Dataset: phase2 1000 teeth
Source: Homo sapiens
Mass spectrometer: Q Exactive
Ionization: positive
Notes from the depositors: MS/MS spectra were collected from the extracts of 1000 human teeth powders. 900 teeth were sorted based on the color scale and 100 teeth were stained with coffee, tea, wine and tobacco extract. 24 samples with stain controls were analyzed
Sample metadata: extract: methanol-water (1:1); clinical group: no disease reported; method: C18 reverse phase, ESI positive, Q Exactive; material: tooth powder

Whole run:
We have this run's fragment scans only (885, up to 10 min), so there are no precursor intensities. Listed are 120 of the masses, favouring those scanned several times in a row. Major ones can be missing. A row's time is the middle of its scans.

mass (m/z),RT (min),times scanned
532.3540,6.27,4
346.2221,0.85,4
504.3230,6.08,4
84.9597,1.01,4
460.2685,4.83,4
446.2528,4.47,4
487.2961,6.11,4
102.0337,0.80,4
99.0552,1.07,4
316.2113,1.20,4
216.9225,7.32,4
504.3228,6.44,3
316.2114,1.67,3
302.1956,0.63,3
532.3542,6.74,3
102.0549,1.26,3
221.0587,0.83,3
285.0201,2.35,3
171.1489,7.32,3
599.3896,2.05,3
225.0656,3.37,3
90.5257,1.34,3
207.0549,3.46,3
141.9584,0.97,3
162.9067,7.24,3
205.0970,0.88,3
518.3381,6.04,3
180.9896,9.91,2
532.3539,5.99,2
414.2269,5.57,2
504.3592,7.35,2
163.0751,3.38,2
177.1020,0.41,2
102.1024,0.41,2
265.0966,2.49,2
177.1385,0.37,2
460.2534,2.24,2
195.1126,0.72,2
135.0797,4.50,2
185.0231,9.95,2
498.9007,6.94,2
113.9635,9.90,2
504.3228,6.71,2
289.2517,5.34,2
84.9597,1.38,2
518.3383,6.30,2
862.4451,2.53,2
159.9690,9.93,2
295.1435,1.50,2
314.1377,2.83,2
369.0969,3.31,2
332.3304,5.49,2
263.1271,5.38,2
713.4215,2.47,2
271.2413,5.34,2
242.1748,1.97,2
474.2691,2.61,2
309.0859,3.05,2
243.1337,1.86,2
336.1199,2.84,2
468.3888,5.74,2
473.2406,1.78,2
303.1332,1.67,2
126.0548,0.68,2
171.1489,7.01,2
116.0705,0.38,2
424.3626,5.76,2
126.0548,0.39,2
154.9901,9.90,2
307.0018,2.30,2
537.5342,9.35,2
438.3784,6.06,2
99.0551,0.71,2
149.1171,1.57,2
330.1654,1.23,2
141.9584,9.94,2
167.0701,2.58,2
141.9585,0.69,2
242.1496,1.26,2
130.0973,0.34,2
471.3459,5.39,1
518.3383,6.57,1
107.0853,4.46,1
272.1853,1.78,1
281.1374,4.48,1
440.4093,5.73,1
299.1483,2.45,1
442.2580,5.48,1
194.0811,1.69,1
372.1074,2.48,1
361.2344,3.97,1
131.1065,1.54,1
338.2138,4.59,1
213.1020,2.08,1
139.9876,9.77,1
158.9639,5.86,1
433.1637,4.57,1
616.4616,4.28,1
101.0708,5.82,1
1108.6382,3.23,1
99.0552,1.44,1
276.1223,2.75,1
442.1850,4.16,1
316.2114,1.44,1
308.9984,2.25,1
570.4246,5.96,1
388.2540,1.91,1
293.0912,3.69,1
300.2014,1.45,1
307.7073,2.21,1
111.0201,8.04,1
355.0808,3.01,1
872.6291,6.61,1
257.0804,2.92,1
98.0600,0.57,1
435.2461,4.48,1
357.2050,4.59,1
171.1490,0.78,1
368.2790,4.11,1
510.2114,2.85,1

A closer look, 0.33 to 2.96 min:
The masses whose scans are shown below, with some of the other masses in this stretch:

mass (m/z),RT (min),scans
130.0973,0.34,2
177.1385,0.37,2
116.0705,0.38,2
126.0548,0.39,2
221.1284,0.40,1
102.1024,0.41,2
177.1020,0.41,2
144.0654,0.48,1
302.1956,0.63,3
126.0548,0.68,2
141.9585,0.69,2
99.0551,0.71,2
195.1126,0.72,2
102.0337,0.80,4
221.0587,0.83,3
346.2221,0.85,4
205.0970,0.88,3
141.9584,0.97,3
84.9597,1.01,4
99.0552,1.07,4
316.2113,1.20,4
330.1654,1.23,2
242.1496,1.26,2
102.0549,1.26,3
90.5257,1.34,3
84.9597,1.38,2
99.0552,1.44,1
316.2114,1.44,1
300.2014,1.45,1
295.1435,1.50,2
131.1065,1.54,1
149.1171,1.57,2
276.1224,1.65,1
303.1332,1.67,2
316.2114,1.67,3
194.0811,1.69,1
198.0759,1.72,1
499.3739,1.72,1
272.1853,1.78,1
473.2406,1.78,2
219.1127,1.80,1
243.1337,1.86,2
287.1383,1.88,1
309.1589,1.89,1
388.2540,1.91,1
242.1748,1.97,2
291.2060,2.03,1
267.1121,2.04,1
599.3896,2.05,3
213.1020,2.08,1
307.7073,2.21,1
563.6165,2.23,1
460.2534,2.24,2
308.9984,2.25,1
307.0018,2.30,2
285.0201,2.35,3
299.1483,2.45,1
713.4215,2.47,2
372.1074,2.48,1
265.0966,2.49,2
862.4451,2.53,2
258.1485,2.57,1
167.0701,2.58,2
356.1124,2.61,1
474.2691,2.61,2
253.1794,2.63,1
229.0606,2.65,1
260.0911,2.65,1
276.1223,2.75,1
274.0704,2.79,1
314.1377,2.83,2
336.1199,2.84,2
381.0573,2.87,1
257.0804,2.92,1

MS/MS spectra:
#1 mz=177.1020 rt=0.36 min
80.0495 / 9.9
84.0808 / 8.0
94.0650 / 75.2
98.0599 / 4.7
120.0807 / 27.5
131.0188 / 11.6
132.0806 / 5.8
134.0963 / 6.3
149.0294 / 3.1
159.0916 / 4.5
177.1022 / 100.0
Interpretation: Likely formula C10H12N2O ([M+H]+, ion C10H13N2O+). Estimated probability 0.97. Likely class: Pyridines and derivatives.
Possible structures for C10H12N2O [M+H]+ (probability):
  cotinine, CN1C(=O)CCC1c1cccnc1 (27%)
  N-Formylnornicotine, O=CN1CCCC1c1cccnc1 (6%)
  other (67%)
Peaks:
  80.0495 C5H6N+ loss of C5H7NO
  84.0808 C5H10N+ loss of C5H3NO
  94.0650 C6H8N+ loss of C4H5NO
  98.0599 C5H8NO+ loss of C5H5N
  120.0807 C8H10N+ loss of C2H3NO
  132.0806 C9H10N+ loss of CH3NO
  134.0963 C9H12N+ loss of HNCO
  159.0916 C10H11N2+ loss of H2O
  177.1022 C10H13N2O+ precursor

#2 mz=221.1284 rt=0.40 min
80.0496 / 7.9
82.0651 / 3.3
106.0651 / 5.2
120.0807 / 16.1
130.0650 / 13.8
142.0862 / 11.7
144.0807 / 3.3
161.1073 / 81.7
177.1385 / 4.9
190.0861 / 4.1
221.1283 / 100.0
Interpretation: Ion formula C12H17N2O2+; adduct and structure open. Estimated probability 1.00. Likely class: Pyridines and derivatives.
Peaks:
  80.0496 C5H6N+
  82.0651 C5H8N+
  106.0651 C7H8N+
  120.0807 C8H10N+
  130.0650 C9H8N+ loss of C3H9NO2
  142.0862 C7H12NO2+ loss of C5H5N
  144.0807 C10H10N+ loss of C2H7NO2
  161.1073 C10H13N2+ loss of C2H4O2
  177.1385 C11H17N2+ loss of CO2
  190.0861 C11H12NO2+ loss of CH5N
  221.1283 C12H17N2O2+ precursor

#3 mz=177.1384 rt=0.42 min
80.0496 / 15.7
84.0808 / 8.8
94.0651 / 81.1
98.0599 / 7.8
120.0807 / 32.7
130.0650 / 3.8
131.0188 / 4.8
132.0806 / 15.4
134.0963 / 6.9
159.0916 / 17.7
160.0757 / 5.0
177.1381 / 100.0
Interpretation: Ion formula C11H17N2+; adduct and structure open. Estimated probability 1.00.
Possible structures (probability):
  N-Methylnicotinium, CN1CCCC1c1ccc[n+](C)c1 as [M]+ (20%)
  Methylnicotine, Cc1ccc(C2CCCN2C)cn1 as [M+H]+ (6%)
  other (74%)
Peaks:
  80.0496 C5H6N+ loss of C6H11N
  84.0808 C5H10N+ loss of C6H7N
  94.0651 C6H8N+ loss of C5H9N
  120.0807 C8H10N+ loss of C3H7N
  132.0806 C9H10N+ loss of C2H7N
  134.0963 C9H12N+ loss of C2H5N
  177.1381 C11H17N2+ precursor

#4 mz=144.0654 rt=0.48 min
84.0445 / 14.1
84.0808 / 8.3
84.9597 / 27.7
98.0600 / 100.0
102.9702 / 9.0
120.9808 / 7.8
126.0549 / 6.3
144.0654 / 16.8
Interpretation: Ion formula C6H10NO3+; adduct and structure open. Estimated probability 0.99.
Peaks:
  84.0445 C4H6NO+ loss of C2H4O2
  98.0600 C5H8NO+ loss of CH2O2
  126.0549 C6H8NO2+ loss of H2O
  144.0654 C6H10NO3+ precursor

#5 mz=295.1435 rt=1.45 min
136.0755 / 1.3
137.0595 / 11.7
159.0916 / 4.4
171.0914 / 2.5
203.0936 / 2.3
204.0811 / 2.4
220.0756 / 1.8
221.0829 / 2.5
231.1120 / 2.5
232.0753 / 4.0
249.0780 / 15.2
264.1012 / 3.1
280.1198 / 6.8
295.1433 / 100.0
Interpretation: Likely formula C18H18N2O2 ([M+H]+, ion C18H19N2O2+). Estimated probability 0.78.
Peaks:
  136.0755 C8H10NO+
  137.0595 C8H9O2+
  159.0916 C10H11N2+
  171.0914 C11H11N2+
  203.0936 C12H13NO2+•
  204.0811 C15H10N+ loss of C3H9NO2
  220.0756 C15H10NO+ loss of C3H9NO
  221.0829 C15H11NO+•
  231.1120 C13H15N2O2+ loss of C5H4
  232.0753 C16H10NO+
  249.0780 C16H11NO2+•
  264.1012 C17H14NO2+ loss of CH5N
  280.1198 C17H16N2O2+•
  295.1433 C18H19N2O2+ precursor

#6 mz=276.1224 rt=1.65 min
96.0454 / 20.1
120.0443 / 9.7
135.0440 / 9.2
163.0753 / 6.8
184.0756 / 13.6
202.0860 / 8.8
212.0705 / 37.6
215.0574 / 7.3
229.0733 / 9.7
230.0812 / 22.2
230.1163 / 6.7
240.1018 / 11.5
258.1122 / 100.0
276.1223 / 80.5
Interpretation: Likely formula C15H17NO4 ([M+H]+, ion C15H18NO4+). Estimated probability 0.91.
Peaks:
  120.0443 C7H6NO+
  135.0440 C8H7O2+
  163.0753 C10H11O2+
  184.0756 C12H10NO+ loss of C3H8O3
  202.0860 C12H12NO2+ loss of C3H6O2
  212.0705 C13H10NO2+
  230.0812 C13H12NO3+ loss of C2H6O
  230.1163 C14H16NO2+ loss of CH2O2
  240.1018 C15H14NO2+ loss of 2 H2O
  258.1122 C15H16NO3+ loss of H2O
  276.1223 C15H18NO4+ precursor

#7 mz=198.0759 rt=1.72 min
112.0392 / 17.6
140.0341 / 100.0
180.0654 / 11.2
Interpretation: Likely formula C9H11NO4 ([M+H]+, ion C9H12NO4+). Estimated probability 1.00. Likely class: Pyridines and derivatives.
Possible structures for C9H11NO4 [M+H]+ (probability):
  O=C(OCCCO)c1cccnc1O (in silico) (17%)
  other (83%)
Peaks:
  112.0392 C5H6NO2+ loss of C4H6O2
  140.0341 C6H6NO3+ loss of C3H6O
  180.0654 C9H10NO3+ loss of H2O

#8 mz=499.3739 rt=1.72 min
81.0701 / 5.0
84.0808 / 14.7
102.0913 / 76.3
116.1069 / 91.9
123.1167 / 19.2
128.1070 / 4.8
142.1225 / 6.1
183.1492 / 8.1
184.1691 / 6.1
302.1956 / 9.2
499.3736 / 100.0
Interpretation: Likely formula C27H50N2O6 ([M+H]+, ion C27H51N2O6+). Estimated probability 0.96.
Peaks:
  81.0701 C6H9+
  84.0808 C5H10N+
  102.0913 C5H12NO+
  116.1069 C6H14NO+
  123.1167 C9H15+
  128.1070 C7H14NO+
  142.1225 C8H16NO+
  183.1492 C10H19N2O+
  184.1691 C11H22NO+
  302.1956 C15H28NO5+
  499.3736 C27H51N2O6+ precursor

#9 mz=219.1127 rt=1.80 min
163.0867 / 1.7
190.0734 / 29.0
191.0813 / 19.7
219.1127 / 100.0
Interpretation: Likely formula C12H14N2O2 ([M+H]+, ion C12H15N2O2+). Estimated probability 0.87.
Peaks:
  163.0867 C9H11N2O+ loss of C3H4O
  190.0734 C10H10N2O2+•
  191.0813 C10H11N2O2+ loss of C2H4
  219.1127 C12H15N2O2+ precursor

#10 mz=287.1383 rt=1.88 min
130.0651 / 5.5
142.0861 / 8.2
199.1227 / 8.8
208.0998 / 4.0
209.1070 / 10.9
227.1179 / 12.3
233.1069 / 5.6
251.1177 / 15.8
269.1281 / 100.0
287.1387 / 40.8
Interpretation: Likely formula C16H18N2O3 ([M+H]+, ion C16H19N2O3+). Estimated probability 0.90.
Possible structures for C16H18N2O3 [M+H]+ (probability):
  2-[1-(2-indol-1-ylacetyl)pyrrolidin-2-yl]acetic acid, O=C(O)CC1CCCN1C(=O)Cn1ccc2ccccc21 (19%)
  O=C(O)CC1CCCN1CC(=O)c1c[nH]c2ccccc12 (in silico) (7%)
  other (74%)
Peaks:
  130.0651 C9H8N+
  142.0861 C7H12NO2+
  199.1227 C13H15N2+ loss of C3H4O3
  209.1070 C14H13N2+ loss of C2H6O3
  227.1179 C14H15N2O+ loss of C2H4O2
  233.1069 C16H13N2+ loss of 3 H2O
  251.1177 C16H15N2O+ loss of 2 H2O
  269.1281 C16H17N2O2+ loss of H2O
  287.1387 C16H19N2O3+ precursor

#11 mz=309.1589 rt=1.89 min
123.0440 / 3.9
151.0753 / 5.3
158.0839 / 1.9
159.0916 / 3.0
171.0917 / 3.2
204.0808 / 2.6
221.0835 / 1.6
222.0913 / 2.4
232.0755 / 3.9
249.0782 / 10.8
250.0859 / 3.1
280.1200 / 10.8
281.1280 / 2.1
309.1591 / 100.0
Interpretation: Likely formula C19H20N2O2 ([M+H]+, ion C19H21N2O2+). Estimated probability 0.81.
Peaks:
  123.0440 C7H7O2+
  151.0753 C9H11O2+
  158.0839 C10H10N2+•
  159.0916 C10H11N2+
  171.0917 C11H11N2+
  204.0808 C15H10N+
  221.0835 C15H11NO+•
  222.0913 C15H12NO+ loss of C4H9NO
  232.0755 C16H10NO+
  249.0782 C16H11NO2+•
  250.0859 C16H12NO2+ loss of C3H9N
  280.1200 C17H16N2O2+•
  281.1280 C17H17N2O2+ loss of C2H4
  309.1591 C19H21N2O2+ precursor

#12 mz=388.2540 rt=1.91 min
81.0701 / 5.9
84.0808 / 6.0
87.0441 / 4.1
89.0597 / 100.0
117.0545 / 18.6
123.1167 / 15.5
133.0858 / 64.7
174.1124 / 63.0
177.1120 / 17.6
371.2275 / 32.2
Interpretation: Ion formula C16H38NO9+; adduct and structure open. Estimated probability 1.00. Likely class: Organooxygen compounds.
Peaks:
  81.0701 C6H9+
  87.0441 C4H7O2+
  89.0597 C4H9O2+
  117.0545 C5H9O3+
  123.1167 C9H15+
  133.0858 C6H13O3+
  174.1124 C8H16NO3+
  177.1120 C8H17O4+
  371.2275 C16H35O9+ loss of NH3

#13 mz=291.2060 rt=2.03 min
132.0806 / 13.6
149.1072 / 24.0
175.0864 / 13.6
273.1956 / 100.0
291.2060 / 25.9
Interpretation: Likely formula C17H26N2O2 ([M+H]+, ion C17H27N2O2+). Estimated probability 1.00. Likely class: Pyridines and derivatives.
Peaks:
  132.0806 C9H10N+
  149.1072 C9H13N2+
  175.0864 C10H11N2O+
  273.1956 C17H25N2O+ loss of H2O
  291.2060 C17H27N2O2+ precursor

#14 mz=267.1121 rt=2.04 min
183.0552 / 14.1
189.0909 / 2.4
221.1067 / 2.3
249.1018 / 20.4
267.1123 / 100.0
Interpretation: Ion formula C16H15N2O2+; adduct and structure open. Estimated probability 1.00.
Peaks:
  183.0552 C11H7N2O+ loss of C5H8O
  189.0909 C12H13O2+ loss of C4H2N2
  221.1067 C15H13N2+ loss of CH2O2
  249.1018 C16H13N2O+ loss of H2O
  267.1123 C16H15N2O2+ precursor

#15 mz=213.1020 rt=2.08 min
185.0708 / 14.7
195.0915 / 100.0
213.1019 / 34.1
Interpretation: Likely formula C13H12N2O ([M+H]+, ion C13H13N2O+). Estimated probability 0.98.
Possible structures for C13H12N2O [M+H]+ (probability):
  Cordysinin C, CC(O)c1nccc2c1[nH]c1ccccc12 (14%)
  2-(9H-beta-Carbolin-1-yl)ethanol, OCCc1nccc2c1[nH]c1ccccc12 (6%)
  1-(1H-perimidin-2-yl)ethanol, CC(O)C1=Nc2cccc3cccc(c23)N1 (4%)
  1-(9H-pyrido[3,4-b]indol-3-yl)ethanol, CC(O)c1cc2c(cn1)[nH]c1ccccc12 (3%)
  other (73%)
Peaks:
  185.0708 C11H9N2O+ loss of C2H4
  195.0915 C13H11N2+ loss of H2O
  213.1019 C13H13N2O+ precursor

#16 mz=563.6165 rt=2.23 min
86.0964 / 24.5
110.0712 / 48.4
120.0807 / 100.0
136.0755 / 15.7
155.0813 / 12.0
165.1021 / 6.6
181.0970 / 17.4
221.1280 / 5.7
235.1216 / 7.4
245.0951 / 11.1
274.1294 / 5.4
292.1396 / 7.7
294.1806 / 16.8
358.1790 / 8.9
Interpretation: Low-mass fragments fit 136.0755 C8H10NO+, 120.0807 C8H10N+, 110.0712 C5H8N3+, 86.0964 C5H12N+.

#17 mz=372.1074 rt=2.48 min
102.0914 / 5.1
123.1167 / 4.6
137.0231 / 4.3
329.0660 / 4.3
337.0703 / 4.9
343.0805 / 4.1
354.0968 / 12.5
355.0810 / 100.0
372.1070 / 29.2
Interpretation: Likely formula C19H17NO7 ([M+H]+, ion C19H18NO7+). Estimated probability 0.99. Likely class: Flavonoids.
Possible structures for C19H17NO7 [M+H]+ (probability):
  O=c1c(O)c(-c2ccc(O)c(O)c2)oc2cc(O)c(C3CCCN3)c(O)c12 (in silico) (18%)
  O=c1c(O)c(-c2ccc(O)c(O)c2)oc2c(C3CCCN3)c(O)cc(O)c12 (in silico) (7%)
  other (75%)
Peaks:
  137.0231 C7H5O3+
  329.0660 C17H13O7+ loss of C2H5N
  337.0703 C19H13O6+ loss of H2O + NH3
  343.0805 C18H15O7+ loss of CH3N
  354.0968 C19H16NO6+ loss of H2O
  355.0810 C19H15O7+ loss of NH3
  372.1070 C19H18NO7+ precursor

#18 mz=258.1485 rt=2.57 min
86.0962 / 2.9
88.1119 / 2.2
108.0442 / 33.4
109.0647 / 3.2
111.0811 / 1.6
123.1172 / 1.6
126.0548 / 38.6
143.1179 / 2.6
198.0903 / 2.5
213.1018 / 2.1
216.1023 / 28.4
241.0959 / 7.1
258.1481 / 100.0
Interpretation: Likely formula C16H19NO2 ([M+H]+, ion C16H20NO2+). Estimated probability 0.81.
Peaks:
  86.0962 C5H12N+
  88.1119 C5H14N+
  108.0442 C6H6NO+
  109.0647 C7H9O+
  111.0811 C7H11O+
  123.1172 C9H15+
  126.0548 C6H8NO2+
  198.0903 C13H12NO+ loss of C3H8O
  216.1023 C13H14NO2+ loss of C3H6
  258.1481 C16H20NO2+ precursor

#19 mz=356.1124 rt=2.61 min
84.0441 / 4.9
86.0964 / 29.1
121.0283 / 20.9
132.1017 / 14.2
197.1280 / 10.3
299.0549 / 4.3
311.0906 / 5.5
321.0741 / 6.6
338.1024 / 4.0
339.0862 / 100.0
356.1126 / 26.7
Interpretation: Ion formula C19H18NO6+; adduct and structure open. Estimated probability 0.99.
Peaks:
  84.0441 C4H6NO+
  121.0283 C7H5O2+
  299.0549 C16H11O6+ loss of C3H7N
  311.0906 C18H15O5+ loss of CH3NO
  321.0741 C19H13O5+ loss of H2O + NH3
  338.1024 C19H16NO5+ loss of H2O
  339.0862 C19H15O6+ loss of NH3
  356.1126 C19H18NO6+ precursor

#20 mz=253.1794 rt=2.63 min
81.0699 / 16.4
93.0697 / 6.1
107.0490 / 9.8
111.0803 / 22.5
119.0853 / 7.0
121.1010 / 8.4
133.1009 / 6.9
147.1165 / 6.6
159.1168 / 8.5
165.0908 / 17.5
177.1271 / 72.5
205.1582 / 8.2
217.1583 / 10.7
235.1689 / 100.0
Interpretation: Likely formula C15H24O3 ([M+H]+, ion C15H25O3+). Estimated probability 0.98.
Peaks:
  81.0699 C6H9+
  93.0697 C7H9+
  107.0490 C7H7O+
  111.0803 C7H11O+
  119.0853 C9H11+
  121.1010 C9H13+
  133.1009 C10H13+
  147.1165 C11H15+
  159.1168 C12H15+
  165.0908 C10H13O2+ loss of C5H12O
  177.1271 C12H17O+ loss of C3H8O2
  205.1582 C14H21O+ loss of CH4O2
  217.1583 C15H21O+ loss of 2 H2O
  235.1689 C15H23O2+ loss of H2O

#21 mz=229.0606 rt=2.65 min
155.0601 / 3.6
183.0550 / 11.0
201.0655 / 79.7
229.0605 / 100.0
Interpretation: Likely formula C12H8N2O3 ([M+H]+, ion C12H9N2O3+). Estimated probability 1.00.
Possible structures for C12H8N2O3 [M+H]+ (probability):
  1-hydroxy-9H-pyrido[3,4-b]indole-3-carboxylic acid, O=C(O)c1cc2c([nH]c3ccccc32)c(O)n1 (15%)
  4-oxo-1,5-dihydropyrido[3,2-b]indole-2-carboxylic acid, O=C(O)c1cc(=O)c2[nH]c3ccccc3c2[nH]1 (3%)
  other (82%)
Peaks:
  155.0601 C10H7N2+ loss of C2H2O3
  183.0550 C11H7N2O+ loss of CH2O2
  201.0655 C11H9N2O2+ loss of CO
  229.0605 C12H9N2O3+ precursor

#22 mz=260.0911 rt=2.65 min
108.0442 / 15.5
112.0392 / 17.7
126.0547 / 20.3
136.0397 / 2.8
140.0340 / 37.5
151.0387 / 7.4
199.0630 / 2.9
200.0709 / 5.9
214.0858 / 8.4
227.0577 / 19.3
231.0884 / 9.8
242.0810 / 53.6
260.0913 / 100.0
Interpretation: Likely formula C14H13NO4 ([M+H]+, ion C14H14NO4+). Estimated probability 0.99.
Peaks:
  108.0442 C6H6NO+
  112.0392 C5H6NO2+
  126.0547 C6H8NO2+
  136.0397 C7H6NO2+
  140.0340 C6H6NO3+
  151.0387 C8H7O3+
  200.0709 C12H10NO2+ loss of C2H4O2
  214.0858 C13H12NO2+ loss of CH2O2
  227.0577 C13H9NO3+•
  231.0884 C13H13NO3+•
  242.0810 C14H12NO3+ loss of H2O
  260.0913 C14H14NO4+ precursor

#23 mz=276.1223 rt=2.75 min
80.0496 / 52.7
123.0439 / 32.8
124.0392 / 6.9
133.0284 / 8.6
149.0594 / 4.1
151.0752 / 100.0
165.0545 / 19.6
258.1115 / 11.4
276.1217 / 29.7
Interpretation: Ion formula C15H18NO4+; adduct and structure open. Estimated probability 0.95.
Peaks:
  80.0496 C5H6N+
  123.0439 C7H7O2+
  124.0392 C6H6NO2+
  133.0284 C8H5O2+
  149.0594 C9H9O2+
  151.0752 C9H11O2+
  165.0545 C9H9O3+
  258.1115 C15H16NO3+ loss of H2O
  276.1217 C15H18NO4+ precursor

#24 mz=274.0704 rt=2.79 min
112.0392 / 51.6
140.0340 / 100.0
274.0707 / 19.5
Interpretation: Likely formula C14H11NO5 ([M+H]+, ion C14H12NO5+). Estimated probability 0.97.
Possible structures for C14H11NO5 [M+H]+ (probability):
  COc1cc(C=O)ccc1OC(=O)c1cccnc1O (in silico) (11%)
  other (89%)
Peaks:
  112.0392 C5H6NO2+
  140.0340 C6H6NO3+
  274.0707 C14H12NO5+ precursor

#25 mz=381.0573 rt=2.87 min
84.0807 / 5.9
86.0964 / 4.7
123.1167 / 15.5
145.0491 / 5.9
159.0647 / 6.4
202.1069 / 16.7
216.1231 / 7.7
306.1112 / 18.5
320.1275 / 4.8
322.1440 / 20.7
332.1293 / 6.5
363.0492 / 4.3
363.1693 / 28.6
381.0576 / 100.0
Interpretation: Low-mass fragments fit 123.1167 C9H15+, 86.0964 C5H12N+, 84.0807 C5H10N+.

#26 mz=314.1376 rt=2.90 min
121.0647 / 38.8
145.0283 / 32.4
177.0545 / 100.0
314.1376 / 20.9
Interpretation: Neutral formula C18H19NO4 ([M+H]+); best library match feruloyltyramine, SMILES COc1cc(C=CC(=O)NCCc2ccc(O)cc2)ccc1O. Belongs to Benzenoids > Phenols.
Peaks:
  121.0647 C8H9O+
  145.0283 C9H5O2+
  177.0545 C10H9O3+ feruloyl acylium
  314.1376 C18H20NO4+ precursor

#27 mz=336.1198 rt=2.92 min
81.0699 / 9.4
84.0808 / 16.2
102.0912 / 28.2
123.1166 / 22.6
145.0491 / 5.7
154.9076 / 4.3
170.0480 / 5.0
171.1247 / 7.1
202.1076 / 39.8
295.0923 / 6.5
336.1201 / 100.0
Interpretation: Comes out with scan 26, and the two masses fit one molecule, C18H19NO4, as [M+H]+ there and [M+Na]+ here. So this ion is probably C18H19NNaO4+.
Peaks:
  81.0699 C6H9+
  84.0808 C5H10N+
  102.0912 C5H12NO+
  123.1166 C9H15+
  145.0491 C6H9O4+
  336.1201 C18H19NNaO4+ precursor

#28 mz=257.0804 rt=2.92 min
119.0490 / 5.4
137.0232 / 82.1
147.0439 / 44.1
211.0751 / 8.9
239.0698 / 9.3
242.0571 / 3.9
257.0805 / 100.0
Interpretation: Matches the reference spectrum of isoliquiritigenin. Formula C15H12O4, ion [M+H]+, structure O=C(C=Cc1ccc(O)cc1)c1ccc(O)cc1O. Could also be Liquiritigenin (O=C1CC(c2ccc(O)cc2)Oc2cc(O)ccc21). Belongs to Linear 1,3-diarylpropanoids.
Peaks:
  119.0490 C8H7O+
  137.0232 C7H5O3+
  147.0439 C9H7O2+
  211.0751 C14H11O2+ loss of CH2O2
  239.0698 C15H11O3+ loss of H2O
  257.0805 C15H13O4+ precursor

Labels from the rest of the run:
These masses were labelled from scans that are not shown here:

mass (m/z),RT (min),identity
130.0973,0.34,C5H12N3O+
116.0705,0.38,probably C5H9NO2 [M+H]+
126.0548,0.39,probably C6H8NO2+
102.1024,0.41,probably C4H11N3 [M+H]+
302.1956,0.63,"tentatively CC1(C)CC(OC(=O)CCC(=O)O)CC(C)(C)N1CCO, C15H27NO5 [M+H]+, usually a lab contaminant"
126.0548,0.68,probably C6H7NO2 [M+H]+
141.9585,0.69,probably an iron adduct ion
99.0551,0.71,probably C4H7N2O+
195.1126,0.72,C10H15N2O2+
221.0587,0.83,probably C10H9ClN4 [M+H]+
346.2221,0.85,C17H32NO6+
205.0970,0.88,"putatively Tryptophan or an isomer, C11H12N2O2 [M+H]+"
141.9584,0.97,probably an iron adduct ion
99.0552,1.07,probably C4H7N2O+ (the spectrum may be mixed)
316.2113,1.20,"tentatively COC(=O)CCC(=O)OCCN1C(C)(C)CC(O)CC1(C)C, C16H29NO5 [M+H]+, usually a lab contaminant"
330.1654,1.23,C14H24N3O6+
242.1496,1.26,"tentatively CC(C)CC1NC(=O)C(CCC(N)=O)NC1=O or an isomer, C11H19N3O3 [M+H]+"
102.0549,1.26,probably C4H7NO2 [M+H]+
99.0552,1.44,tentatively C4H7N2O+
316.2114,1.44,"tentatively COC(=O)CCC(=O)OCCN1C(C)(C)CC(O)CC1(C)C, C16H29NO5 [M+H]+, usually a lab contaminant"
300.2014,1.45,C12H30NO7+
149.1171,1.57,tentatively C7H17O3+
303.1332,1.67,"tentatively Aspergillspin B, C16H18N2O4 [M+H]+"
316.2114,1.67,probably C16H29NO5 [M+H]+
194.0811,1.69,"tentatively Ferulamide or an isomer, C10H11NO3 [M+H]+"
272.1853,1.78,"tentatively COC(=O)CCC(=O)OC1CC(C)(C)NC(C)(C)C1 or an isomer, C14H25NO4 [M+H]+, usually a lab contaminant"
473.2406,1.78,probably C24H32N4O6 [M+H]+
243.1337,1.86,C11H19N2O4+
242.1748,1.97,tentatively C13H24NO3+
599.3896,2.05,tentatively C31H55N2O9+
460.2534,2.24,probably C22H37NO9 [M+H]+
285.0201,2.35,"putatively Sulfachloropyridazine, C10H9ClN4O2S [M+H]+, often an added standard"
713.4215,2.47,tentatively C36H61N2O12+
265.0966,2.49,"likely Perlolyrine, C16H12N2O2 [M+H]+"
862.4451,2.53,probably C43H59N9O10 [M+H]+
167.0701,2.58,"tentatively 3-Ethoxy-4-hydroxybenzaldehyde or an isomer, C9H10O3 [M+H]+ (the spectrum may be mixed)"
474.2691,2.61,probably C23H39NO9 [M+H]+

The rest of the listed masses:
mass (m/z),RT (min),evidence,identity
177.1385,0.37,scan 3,C11H17N2+
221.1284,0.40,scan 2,C12H17N2O2+
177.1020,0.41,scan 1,probably C10H12N2O [M+H]+
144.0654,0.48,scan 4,C6H10NO3+
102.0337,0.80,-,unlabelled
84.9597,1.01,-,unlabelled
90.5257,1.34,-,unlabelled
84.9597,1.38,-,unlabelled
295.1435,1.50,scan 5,probably C18H18N2O2 [M+H]+
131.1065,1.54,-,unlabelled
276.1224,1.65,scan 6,probably C15H17NO4 [M+H]+
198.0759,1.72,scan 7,probably C9H11NO4 [M+H]+
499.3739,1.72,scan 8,probably C27H50N2O6 [M+H]+
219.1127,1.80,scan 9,probably C12H14N2O2 [M+H]+
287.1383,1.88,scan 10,probably C16H18N2O3 [M+H]+
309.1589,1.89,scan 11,probably C19H20N2O2 [M+H]+
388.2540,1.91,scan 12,C16H38NO9+
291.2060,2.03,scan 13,probably C17H26N2O2 [M+H]+
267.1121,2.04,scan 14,C16H15N2O2+
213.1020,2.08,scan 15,probably C13H12N2O [M+H]+
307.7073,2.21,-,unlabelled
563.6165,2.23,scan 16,unlabelled
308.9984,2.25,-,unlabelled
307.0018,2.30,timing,"probably [M+Na]+ of the molecule that gives 285.0201 (putatively Sulfachloropyridazine), often an added standard"
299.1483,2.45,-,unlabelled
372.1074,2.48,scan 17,probably C19H17NO7 [M+H]+
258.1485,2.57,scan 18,probably C16H19NO2 [M+H]+
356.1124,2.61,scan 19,C19H18NO6+
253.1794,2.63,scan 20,probably C15H24O3 [M+H]+
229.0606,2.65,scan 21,probably C12H8N2O3 [M+H]+
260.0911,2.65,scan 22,probably C14H13NO4 [M+H]+
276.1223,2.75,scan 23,C15H18NO4+
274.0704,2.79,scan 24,probably C14H11NO5 [M+H]+
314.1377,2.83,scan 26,"putatively feruloyltyramine, C18H19NO4 [M+H]+"
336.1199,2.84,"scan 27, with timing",probably [M+Na]+ of the molecule that gives 314.1377 (putatively feruloyltyramine)
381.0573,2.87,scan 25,unlabelled
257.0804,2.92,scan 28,"putatively isoliquiritigenin or an isomer, C15H12O4 [M+H]+"

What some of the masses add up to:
- At 2.35 min, 2 masses probably come from one molecule, putatively Sulfachloropyridazine (C10H9ClN4O2S), often an added standard: 285.0201 [M+H]+ and 307.0018 [M+Na]+.
- At 2.83 min, 2 masses probably come from one molecule, putatively feruloyltyramine (C18H19NO4): 314.1377 [M+H]+ and 336.1199 [M+Na]+.